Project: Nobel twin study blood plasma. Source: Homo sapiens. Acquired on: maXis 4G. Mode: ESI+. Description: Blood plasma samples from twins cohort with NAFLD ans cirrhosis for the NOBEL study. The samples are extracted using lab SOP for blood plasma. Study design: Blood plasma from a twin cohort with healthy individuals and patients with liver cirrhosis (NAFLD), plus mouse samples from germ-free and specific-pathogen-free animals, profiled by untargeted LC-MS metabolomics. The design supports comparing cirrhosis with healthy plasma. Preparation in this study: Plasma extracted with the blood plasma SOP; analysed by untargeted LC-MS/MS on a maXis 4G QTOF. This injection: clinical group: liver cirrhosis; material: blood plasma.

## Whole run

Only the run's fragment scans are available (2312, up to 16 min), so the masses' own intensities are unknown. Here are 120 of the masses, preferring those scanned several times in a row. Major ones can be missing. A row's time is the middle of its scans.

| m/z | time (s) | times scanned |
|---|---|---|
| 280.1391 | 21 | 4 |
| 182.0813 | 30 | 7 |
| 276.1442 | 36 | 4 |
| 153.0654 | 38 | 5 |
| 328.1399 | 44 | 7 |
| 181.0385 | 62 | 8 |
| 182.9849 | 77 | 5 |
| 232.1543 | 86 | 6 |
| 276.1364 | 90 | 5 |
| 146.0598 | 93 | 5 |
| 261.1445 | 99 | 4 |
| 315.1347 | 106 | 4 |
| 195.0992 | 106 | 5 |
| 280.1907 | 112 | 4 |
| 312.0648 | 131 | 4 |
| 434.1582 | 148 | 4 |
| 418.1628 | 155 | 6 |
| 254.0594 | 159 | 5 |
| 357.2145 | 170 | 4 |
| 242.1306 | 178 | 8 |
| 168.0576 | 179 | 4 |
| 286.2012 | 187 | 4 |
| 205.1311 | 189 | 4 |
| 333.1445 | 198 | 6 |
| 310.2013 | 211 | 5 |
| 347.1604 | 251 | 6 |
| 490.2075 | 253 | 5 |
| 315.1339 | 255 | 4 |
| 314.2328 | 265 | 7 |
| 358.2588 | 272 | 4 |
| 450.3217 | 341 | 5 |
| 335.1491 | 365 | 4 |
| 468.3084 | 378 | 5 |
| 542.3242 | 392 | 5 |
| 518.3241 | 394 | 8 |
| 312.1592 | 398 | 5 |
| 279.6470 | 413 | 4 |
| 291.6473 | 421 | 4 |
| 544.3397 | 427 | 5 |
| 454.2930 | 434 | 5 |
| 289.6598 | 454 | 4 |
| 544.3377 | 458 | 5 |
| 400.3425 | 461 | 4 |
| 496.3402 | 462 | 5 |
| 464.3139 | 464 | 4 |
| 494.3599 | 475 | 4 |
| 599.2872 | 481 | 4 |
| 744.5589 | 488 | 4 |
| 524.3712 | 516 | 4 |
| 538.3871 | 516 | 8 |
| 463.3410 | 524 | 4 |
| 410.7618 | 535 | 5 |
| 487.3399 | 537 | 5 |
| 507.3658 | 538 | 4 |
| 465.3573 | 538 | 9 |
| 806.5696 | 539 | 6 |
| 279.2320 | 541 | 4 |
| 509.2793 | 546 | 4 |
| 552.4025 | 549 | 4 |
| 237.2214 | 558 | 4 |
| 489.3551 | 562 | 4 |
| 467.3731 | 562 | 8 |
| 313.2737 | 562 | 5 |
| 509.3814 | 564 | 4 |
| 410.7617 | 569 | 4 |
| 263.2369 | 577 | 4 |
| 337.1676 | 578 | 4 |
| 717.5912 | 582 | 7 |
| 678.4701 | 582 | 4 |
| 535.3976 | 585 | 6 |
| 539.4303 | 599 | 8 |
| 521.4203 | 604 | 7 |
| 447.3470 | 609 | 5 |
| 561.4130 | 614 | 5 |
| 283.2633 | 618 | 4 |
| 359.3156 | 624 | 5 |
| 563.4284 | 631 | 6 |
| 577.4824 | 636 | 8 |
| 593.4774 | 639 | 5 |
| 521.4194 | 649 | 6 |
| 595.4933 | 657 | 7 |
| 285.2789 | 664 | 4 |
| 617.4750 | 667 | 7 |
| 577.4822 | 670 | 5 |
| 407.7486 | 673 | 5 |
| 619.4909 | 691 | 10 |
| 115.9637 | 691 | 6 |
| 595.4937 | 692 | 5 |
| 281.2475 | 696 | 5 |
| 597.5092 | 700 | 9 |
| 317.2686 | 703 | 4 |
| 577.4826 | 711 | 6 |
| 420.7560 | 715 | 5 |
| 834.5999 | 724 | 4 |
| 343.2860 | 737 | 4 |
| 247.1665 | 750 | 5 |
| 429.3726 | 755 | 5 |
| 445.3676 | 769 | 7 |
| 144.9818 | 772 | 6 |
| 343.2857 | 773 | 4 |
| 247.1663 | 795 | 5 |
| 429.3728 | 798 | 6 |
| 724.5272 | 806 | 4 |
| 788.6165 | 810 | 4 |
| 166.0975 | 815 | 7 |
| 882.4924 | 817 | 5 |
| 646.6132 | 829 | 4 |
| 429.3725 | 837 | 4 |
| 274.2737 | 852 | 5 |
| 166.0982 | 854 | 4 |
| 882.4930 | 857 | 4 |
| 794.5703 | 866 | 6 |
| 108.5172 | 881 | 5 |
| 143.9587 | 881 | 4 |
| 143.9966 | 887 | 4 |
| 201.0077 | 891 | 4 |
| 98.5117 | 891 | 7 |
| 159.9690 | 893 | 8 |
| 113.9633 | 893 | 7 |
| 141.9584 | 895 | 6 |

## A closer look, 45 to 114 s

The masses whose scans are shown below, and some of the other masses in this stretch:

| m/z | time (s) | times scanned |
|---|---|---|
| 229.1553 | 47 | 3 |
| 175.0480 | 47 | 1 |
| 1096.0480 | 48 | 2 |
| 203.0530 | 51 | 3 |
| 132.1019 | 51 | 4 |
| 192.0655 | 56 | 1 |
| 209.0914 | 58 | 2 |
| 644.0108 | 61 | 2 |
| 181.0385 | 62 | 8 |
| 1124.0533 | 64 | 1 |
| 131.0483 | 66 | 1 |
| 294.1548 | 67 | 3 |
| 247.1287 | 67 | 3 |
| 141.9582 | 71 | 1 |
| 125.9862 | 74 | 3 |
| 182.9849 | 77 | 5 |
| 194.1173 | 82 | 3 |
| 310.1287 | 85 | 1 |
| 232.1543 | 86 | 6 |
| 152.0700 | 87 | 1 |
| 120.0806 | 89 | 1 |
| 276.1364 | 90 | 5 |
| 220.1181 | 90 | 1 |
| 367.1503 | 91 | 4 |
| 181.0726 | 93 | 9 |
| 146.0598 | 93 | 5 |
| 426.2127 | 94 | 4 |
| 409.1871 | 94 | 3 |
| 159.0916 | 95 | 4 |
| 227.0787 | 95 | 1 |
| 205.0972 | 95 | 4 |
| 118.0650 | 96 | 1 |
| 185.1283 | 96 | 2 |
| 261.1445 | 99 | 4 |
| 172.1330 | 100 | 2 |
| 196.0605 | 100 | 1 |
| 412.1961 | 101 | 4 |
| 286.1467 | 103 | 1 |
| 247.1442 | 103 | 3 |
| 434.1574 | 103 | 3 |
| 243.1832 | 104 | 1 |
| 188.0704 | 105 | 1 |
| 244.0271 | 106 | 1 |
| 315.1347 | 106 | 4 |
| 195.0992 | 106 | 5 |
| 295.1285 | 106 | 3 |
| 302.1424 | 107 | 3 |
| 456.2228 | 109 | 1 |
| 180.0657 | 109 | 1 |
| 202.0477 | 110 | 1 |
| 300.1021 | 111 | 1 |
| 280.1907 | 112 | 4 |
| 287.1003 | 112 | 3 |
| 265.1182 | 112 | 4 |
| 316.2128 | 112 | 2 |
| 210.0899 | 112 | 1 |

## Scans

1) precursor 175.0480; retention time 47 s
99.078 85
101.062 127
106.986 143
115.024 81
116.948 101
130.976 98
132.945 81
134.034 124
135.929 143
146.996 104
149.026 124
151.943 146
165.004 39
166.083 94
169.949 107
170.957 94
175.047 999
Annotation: Tentative composition C7H8N2NaO2+. This ion alone may not settle the call.

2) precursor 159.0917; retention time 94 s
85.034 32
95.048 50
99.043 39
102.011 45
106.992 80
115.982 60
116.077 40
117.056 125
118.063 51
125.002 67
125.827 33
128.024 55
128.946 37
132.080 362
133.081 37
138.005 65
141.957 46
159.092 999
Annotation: C10H11N2+; most likely C10H10N2 as [M+H]+. No structure assigned.

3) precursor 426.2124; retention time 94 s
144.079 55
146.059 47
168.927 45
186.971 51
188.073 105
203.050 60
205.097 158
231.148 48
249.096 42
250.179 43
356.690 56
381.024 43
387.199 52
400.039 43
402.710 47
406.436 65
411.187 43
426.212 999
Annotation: Losses from the precursor: C6H8O6 to 250.179. Formula: undetermined. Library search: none.

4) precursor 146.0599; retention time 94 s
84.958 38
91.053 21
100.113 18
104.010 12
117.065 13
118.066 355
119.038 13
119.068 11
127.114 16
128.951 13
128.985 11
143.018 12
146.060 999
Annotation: The ion is C9H8NO+. A better scan would help confirm this.
Peak formulas, by exact mass:
- m/z 146.060 C9H8NO+ (precursor)
- m/z 118.066 C8H8N+ loss of CO
- m/z 91.053 C7H7+ loss of C2HNO

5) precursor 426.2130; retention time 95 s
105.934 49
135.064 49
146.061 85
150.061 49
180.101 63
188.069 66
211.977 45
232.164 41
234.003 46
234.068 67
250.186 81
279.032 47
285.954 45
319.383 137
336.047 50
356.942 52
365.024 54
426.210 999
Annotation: Tentative composition C21H32NO8+. A better scan would help confirm this.

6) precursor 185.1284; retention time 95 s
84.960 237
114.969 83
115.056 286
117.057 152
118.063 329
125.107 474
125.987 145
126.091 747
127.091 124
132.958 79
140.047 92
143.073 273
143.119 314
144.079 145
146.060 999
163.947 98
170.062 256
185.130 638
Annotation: Losses from the precursor: C2H4O2 to 125.107. Fragments with one fitting formula: 125.107 C7H13N2+. Formula: undetermined. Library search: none.

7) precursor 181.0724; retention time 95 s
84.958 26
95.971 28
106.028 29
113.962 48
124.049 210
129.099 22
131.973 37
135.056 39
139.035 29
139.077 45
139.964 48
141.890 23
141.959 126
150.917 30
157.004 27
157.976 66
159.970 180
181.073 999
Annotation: The ion is C7H9N4O2+. A better scan would help confirm this.

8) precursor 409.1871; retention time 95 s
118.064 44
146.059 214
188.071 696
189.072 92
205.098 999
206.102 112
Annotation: The ion is C22H25N4O4+. A better scan would help confirm this.

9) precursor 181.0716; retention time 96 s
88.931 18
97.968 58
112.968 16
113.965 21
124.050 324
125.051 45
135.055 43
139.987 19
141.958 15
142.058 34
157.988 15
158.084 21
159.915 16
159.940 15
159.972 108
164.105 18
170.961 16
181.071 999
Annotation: [M+H]+ of C7H8N4O2; best candidate, uncertain: Theophylline, Cn1c(=O)c2[nH]cnc2n(C)c1=O.
Peak formulas, by exact mass:
- m/z 181.071 C7H9N4O2+ (precursor)
- m/z 124.050 C5H6N3O+ loss of C2H3NO
Candidates for C7H8N4O2 [M+H]+, with the chance of each:
- Theophylline, Cn1c(=O)c2[nH]cnc2n(C)c1=O: 56%
- Paraxanthine, Cn1c(O)nc2ncn(C)c2c1=O: 4%
- other: 40%

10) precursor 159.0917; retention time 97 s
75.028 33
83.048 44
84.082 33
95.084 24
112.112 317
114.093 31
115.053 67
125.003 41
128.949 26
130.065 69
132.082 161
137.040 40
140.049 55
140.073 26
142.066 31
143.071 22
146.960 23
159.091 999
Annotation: Tentative composition C10H11N2+.

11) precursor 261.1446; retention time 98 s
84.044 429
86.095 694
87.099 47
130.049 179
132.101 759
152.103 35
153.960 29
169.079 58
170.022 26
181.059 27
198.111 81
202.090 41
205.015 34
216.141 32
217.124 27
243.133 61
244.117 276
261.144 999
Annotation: Tentatively gamma-Glutamylleucine, CC(C)CC(NC(=O)CCC(N)C(=O)O)C(=O)O or a related isomer (C11H20N2O5, [M+H]+). Class: Carboxylic acids and derivatives. A better scan would help confirm this.
Peak formulas, by exact mass:
- m/z 261.144 C11H21N2O5+ (precursor)
- m/z 244.117 C11H18NO5+ loss of NH3
- m/z 243.133 C11H19N2O4+ loss of H2O
- m/z 132.101 C6H14NO2+
- m/z 130.049 C5H8NO3+
- m/z 86.095 C5H12N+
- m/z 84.044 C4H6NO+
Candidates for C11H20N2O5 [M+H]+, with the chance of each:
- gamma-Glutamylleucine, CC(C)CC(NC(=O)CCC(N)C(=O)O)C(=O)O: 39%
- gamma-Glu-Ile, CCC(C)C(NC(=O)CCC(N)C(=O)O)C(=O)O: 27%
- 2-[[(4S)-4-amino-4-carboxybutanoyl]amino]hexanoic acid, CCCCC(NC(=O)CCC(N)C(=O)O)C(=O)O: 3%
- other: 31%

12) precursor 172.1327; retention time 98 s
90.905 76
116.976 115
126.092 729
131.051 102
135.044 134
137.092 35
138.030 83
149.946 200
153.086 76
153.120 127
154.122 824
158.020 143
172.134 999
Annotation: Tentative composition C9H18NO2+.
Peak formulas, by exact mass:
- m/z 172.134 C9H18NO2+ (precursor)
- m/z 154.122 C9H16NO+ loss of H2O
- m/z 126.092 C7H12NO+ loss of C2H6O

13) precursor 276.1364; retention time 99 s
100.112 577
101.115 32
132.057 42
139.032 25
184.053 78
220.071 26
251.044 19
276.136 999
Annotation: Fragments with one fitting formula: 100.112 C6H14N+. Tentative formulas, best first: C12H23NO4P+, score 0.14. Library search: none.

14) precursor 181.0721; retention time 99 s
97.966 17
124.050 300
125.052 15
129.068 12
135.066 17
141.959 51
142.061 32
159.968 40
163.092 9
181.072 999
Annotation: [M+H]+ of C7H8N4O2, probably Theophylline, Cn1c(=O)c2[nH]cnc2n(C)c1=O. Class: Imidazopyrimidines.
Peak formulas, by exact mass:
- m/z 181.072 C7H9N4O2+ (precursor)
- m/z 142.061 C5H8N3O2+ loss of C2HN
- m/z 135.066 C6H7N4+ loss of CH2O2
- m/z 124.050 C5H6N3O+ loss of C2H3NO
Candidates for C7H8N4O2 [M+H]+, with the chance of each:
- Theophylline, Cn1c(=O)c2[nH]cnc2n(C)c1=O: 75%
- Paraxanthine, Cn1c(O)nc2ncn(C)c2c1=O: 11%
- other: 14%

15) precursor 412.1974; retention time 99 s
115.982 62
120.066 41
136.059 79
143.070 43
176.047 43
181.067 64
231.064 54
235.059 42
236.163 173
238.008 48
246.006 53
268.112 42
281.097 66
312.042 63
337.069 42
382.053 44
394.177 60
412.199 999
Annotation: Fragments with one fitting formula: 143.070 C7H11O3+, 120.066 C4H10NO3+. Formula: undetermined. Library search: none.

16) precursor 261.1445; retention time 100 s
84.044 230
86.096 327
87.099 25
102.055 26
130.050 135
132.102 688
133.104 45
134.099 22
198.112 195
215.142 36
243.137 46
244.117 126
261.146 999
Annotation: Tentatively gamma-Glutamylleucine, CC(C)CC(NC(=O)CCC(N)C(=O)O)C(=O)O or a related isomer (C11H20N2O5, [M+H]+). Class: Carboxylic acids and derivatives.
Peak formulas, by exact mass:
- m/z 261.146 C11H21N2O5+ (precursor)
- m/z 244.117 C11H18NO5+ loss of NH3
- m/z 198.112 C10H16NO3+ loss of CH5NO2
- m/z 132.102 C6H14NO2+
- m/z 130.050 C5H8NO3+
- m/z 86.096 C5H12N+
- m/z 84.044 C4H6NO+

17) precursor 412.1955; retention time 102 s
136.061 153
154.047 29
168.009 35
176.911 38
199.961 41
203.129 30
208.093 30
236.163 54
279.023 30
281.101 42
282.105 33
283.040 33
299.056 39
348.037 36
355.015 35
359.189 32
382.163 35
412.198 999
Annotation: Losses from the precursor: C6H8O6 to 236.163. Fragments with one fitting formula: 136.061 C5H6N5+. Possible markers: 136.061 (protonated adenine). Formula: undetermined. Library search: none.

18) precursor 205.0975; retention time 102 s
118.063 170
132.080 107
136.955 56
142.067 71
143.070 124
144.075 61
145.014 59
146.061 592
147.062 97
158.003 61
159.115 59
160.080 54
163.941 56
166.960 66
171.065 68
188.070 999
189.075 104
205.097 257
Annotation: [M+H]+ of C11H12N2O2, probably Tryptophan, NC(Cc1c[nH]c2ccccc12)C(=O)O. A better scan would help confirm this.
Peak formulas, by exact mass:
- m/z 205.097 C11H13N2O2+ (precursor)
- m/z 188.070 C11H10NO2+ loss of NH3
- m/z 132.080 C9H10N+ (piece *Cc1c[nH]c2ccccc12)
Candidates for C11H12N2O2 [M+H]+, with the chance of each:
- Tryptophan, NC(Cc1c[nH]c2ccccc12)C(=O)O: 84%
- other: 16%

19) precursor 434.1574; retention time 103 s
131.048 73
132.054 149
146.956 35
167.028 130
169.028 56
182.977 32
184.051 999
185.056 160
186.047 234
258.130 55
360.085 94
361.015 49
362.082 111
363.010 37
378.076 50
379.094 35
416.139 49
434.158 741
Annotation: Tentative composition C19H29ClNO8+.
Peak formulas, by exact mass:
- m/z 434.158 C19H29ClNO8+ (precursor)
- m/z 360.085 C15H19ClNO7+ loss of C4H10O
- m/z 184.051 C9H11ClNO+
- m/z 131.048 C9H7O+
Candidates for C19H28ClNO8 [M+H]+, with the chance of each:
- CC(NC(C)(C)C)C(OC1OC(C(=O)O)C(O)C(O)C1O)c1cccc(Cl)c1O (in silico): 11%
- other: 89%

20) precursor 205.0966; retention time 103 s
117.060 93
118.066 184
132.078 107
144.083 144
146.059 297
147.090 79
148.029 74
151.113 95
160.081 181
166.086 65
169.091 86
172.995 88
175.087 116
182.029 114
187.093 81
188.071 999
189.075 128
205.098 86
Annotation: The ion is C11H13N2O2+.

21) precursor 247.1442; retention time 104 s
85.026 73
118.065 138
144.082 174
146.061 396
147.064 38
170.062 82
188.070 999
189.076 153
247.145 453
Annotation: The ion is C14H19N2O2+. A better scan would help confirm this.
Peak formulas, by exact mass:
- m/z 247.145 C14H19N2O2+ (precursor)
- m/z 188.070 C11H10NO2+ loss of C3H9N
- m/z 146.061 C9H8NO+
- m/z 118.065 C8H8N+

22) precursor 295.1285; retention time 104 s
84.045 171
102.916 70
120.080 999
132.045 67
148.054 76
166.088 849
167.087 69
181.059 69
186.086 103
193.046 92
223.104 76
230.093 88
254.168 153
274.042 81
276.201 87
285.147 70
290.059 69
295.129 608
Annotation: [M+H]+ of C14H18N2O5; best candidate, uncertain: Glutamylphenylalanine, NC(CCC(=O)NC(Cc1ccccc1)C(=O)O)C(=O)O. Class: Carboxylic acids and derivatives.
Peak formulas, by exact mass:
- m/z 295.129 C14H19N2O5+ (precursor)
- m/z 132.045 C8H6NO+
- m/z 120.080 C8H10N+
- m/z 84.045 C4H6NO+
Candidates for C14H18N2O5 [M+H]+, with the chance of each:
- Glutamylphenylalanine, NC(CCC(=O)NC(Cc1ccccc1)C(=O)O)C(=O)O: 56%
- other: 44%

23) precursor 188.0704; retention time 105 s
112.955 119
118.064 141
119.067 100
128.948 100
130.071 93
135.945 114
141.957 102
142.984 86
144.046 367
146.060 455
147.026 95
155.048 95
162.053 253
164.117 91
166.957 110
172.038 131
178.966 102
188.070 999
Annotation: The ion is C11H10NO2+. May be an in-source fragment.

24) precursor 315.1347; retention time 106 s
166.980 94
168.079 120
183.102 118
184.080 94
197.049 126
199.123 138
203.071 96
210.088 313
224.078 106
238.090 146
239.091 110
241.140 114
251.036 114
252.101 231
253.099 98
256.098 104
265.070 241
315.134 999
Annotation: Tentative composition C17H19N2O4+. A better scan would help confirm this.

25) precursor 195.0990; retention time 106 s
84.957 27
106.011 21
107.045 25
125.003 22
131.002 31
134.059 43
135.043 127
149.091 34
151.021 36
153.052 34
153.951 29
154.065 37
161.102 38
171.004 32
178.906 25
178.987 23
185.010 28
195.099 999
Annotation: Tentative composition C9H16NaO3+. A better scan would help confirm this.

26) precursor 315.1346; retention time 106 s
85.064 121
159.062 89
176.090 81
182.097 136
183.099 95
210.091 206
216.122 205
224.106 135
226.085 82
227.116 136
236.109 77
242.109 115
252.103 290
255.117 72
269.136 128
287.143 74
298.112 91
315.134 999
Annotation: The ion is C17H19N2O4+. A better scan would help confirm this.

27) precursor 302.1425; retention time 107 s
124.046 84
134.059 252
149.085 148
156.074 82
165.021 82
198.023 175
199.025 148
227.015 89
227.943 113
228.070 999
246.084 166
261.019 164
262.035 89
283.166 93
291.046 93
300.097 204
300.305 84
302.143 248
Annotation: Tentative composition C14H24NO4S+. A better scan would help confirm this.

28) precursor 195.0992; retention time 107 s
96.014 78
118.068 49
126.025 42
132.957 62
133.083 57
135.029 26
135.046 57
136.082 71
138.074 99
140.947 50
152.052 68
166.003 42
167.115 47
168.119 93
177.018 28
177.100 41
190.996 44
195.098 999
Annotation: Tentative composition C9H16NaO3+. A better scan would help confirm this.

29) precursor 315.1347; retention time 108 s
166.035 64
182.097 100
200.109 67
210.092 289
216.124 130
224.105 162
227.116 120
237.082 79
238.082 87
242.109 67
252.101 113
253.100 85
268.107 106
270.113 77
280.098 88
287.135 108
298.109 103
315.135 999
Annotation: Tentative composition C17H19N2O4+. A better scan would help confirm this.

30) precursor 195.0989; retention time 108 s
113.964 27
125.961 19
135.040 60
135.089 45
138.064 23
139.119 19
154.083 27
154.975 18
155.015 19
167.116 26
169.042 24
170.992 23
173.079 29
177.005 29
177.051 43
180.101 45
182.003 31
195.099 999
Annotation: Tentative composition C9H16NaO3+. A better scan would help confirm this.

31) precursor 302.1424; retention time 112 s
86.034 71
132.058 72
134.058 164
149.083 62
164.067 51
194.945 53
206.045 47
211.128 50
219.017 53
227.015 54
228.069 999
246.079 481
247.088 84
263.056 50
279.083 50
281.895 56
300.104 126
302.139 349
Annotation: [M+H]+ of C14H23NO4S, probably Sulfonterol, CC(C)(C)NCC(O)c1ccc(O)c(CS(C)(=O)=O)c1.
Peak formulas, by exact mass:
- m/z 302.139 C14H24NO4S+ (precursor)
- m/z 246.079 C10H16NO4S+ (piece *NCC(O)c1ccc(O)c(CS(C)(=O)=O)c1)
- m/z 228.069 C10H14NO3S+ loss of C4H10O
Candidates for C14H23NO4S [M+H]+, with the chance of each:
- Sulfonterol, CC(C)(C)NCC(O)c1ccc(O)c(CS(C)(=O)=O)c1: 85%
- other: 15%

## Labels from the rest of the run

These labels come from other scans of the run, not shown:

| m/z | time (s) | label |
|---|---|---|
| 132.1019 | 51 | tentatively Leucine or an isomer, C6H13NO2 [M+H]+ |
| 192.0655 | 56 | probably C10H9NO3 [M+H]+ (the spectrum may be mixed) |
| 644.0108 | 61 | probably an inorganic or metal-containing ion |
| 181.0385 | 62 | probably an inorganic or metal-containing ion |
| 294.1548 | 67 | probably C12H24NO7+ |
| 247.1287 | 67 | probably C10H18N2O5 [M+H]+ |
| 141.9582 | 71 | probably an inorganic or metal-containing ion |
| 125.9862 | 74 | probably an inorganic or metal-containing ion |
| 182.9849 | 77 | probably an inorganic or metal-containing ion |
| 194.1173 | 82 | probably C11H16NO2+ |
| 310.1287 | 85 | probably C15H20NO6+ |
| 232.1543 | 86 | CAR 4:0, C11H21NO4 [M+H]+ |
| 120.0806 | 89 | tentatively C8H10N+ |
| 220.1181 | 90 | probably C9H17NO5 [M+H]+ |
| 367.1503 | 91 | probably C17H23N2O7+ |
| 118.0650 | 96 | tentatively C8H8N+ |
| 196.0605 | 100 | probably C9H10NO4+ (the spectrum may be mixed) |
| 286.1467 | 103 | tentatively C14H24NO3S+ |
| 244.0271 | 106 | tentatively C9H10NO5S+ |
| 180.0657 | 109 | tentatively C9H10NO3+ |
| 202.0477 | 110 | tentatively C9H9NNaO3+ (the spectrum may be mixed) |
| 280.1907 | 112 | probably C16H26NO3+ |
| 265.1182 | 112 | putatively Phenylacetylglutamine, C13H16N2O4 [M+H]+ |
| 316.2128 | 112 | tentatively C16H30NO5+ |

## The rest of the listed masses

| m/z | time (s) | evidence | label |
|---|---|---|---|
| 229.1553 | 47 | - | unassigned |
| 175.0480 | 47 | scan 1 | tentatively C7H8N2NaO2+ |
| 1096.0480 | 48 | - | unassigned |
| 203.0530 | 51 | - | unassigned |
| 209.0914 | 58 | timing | probably [M+NH4]+ of the molecule that gives 192.0655 (C10H9NO3) |
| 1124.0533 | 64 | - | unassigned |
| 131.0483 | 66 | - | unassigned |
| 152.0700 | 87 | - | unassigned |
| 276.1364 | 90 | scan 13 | unassigned |
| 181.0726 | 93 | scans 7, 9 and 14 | likely Theophylline, C7H8N4O2 [M+H]+ |
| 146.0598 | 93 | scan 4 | probably C9H8NO+ |
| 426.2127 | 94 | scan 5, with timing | tentatively C21H32NO8+, though it may just be [2M+NH4]+ of the molecule that gives 205.0972 (likely Tryptophan) |
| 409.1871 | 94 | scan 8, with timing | probably [2M+H]+ of the molecule that gives 205.0972 (likely Tryptophan) |
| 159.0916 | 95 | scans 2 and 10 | probably C10H10N2 [M+H]+ |
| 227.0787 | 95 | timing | probably [M+Na]+ of the molecule that gives 205.0972 (likely Tryptophan) |
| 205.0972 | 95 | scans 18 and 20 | likely Tryptophan, C11H12N2O2 [M+H]+ |
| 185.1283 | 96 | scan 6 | unassigned |
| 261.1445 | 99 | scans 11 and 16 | tentatively gamma-Glutamylleucine or an isomer, C11H20N2O5 [M+H]+ |
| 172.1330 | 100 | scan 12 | tentatively C9H18NO2+ |
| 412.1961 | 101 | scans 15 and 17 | unassigned |
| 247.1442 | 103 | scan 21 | probably C14H19N2O2+ |
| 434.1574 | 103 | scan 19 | tentatively C19H29ClNO8+ |
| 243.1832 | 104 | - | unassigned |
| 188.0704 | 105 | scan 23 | probably C11H10NO2+ |
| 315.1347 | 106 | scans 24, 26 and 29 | tentatively C17H19N2O4+ |
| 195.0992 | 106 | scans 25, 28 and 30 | tentatively C9H16NaO3+ |
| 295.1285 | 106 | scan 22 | tentatively Glutamylphenylalanine, C14H18N2O5 [M+H]+ |
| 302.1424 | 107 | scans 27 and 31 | likely Sulfonterol, C14H23NO4S [M+H]+ |
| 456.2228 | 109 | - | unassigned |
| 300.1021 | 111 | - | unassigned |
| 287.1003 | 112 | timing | probably [M+Na]+ of the molecule that gives 265.1182 (putatively Phenylacetylglutamine) |
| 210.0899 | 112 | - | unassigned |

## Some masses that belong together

- At 56 s, 2 masses probably come from one molecule, C10H9NO3: 192.0655 [M+H]+ and 209.0914 [M+NH4]+.
- At 95 s, 3 masses probably come from one molecule, likely Tryptophan (C11H12N2O2): 205.0972 [M+H]+, 227.0787 [M+Na]+ and 409.1871 [2M+H]+.
- At 112 s, 2 masses probably come from one molecule, putatively Phenylacetylglutamine (C13H16N2O4): 265.1182 [M+H]+ and 287.1003 [M+Na]+.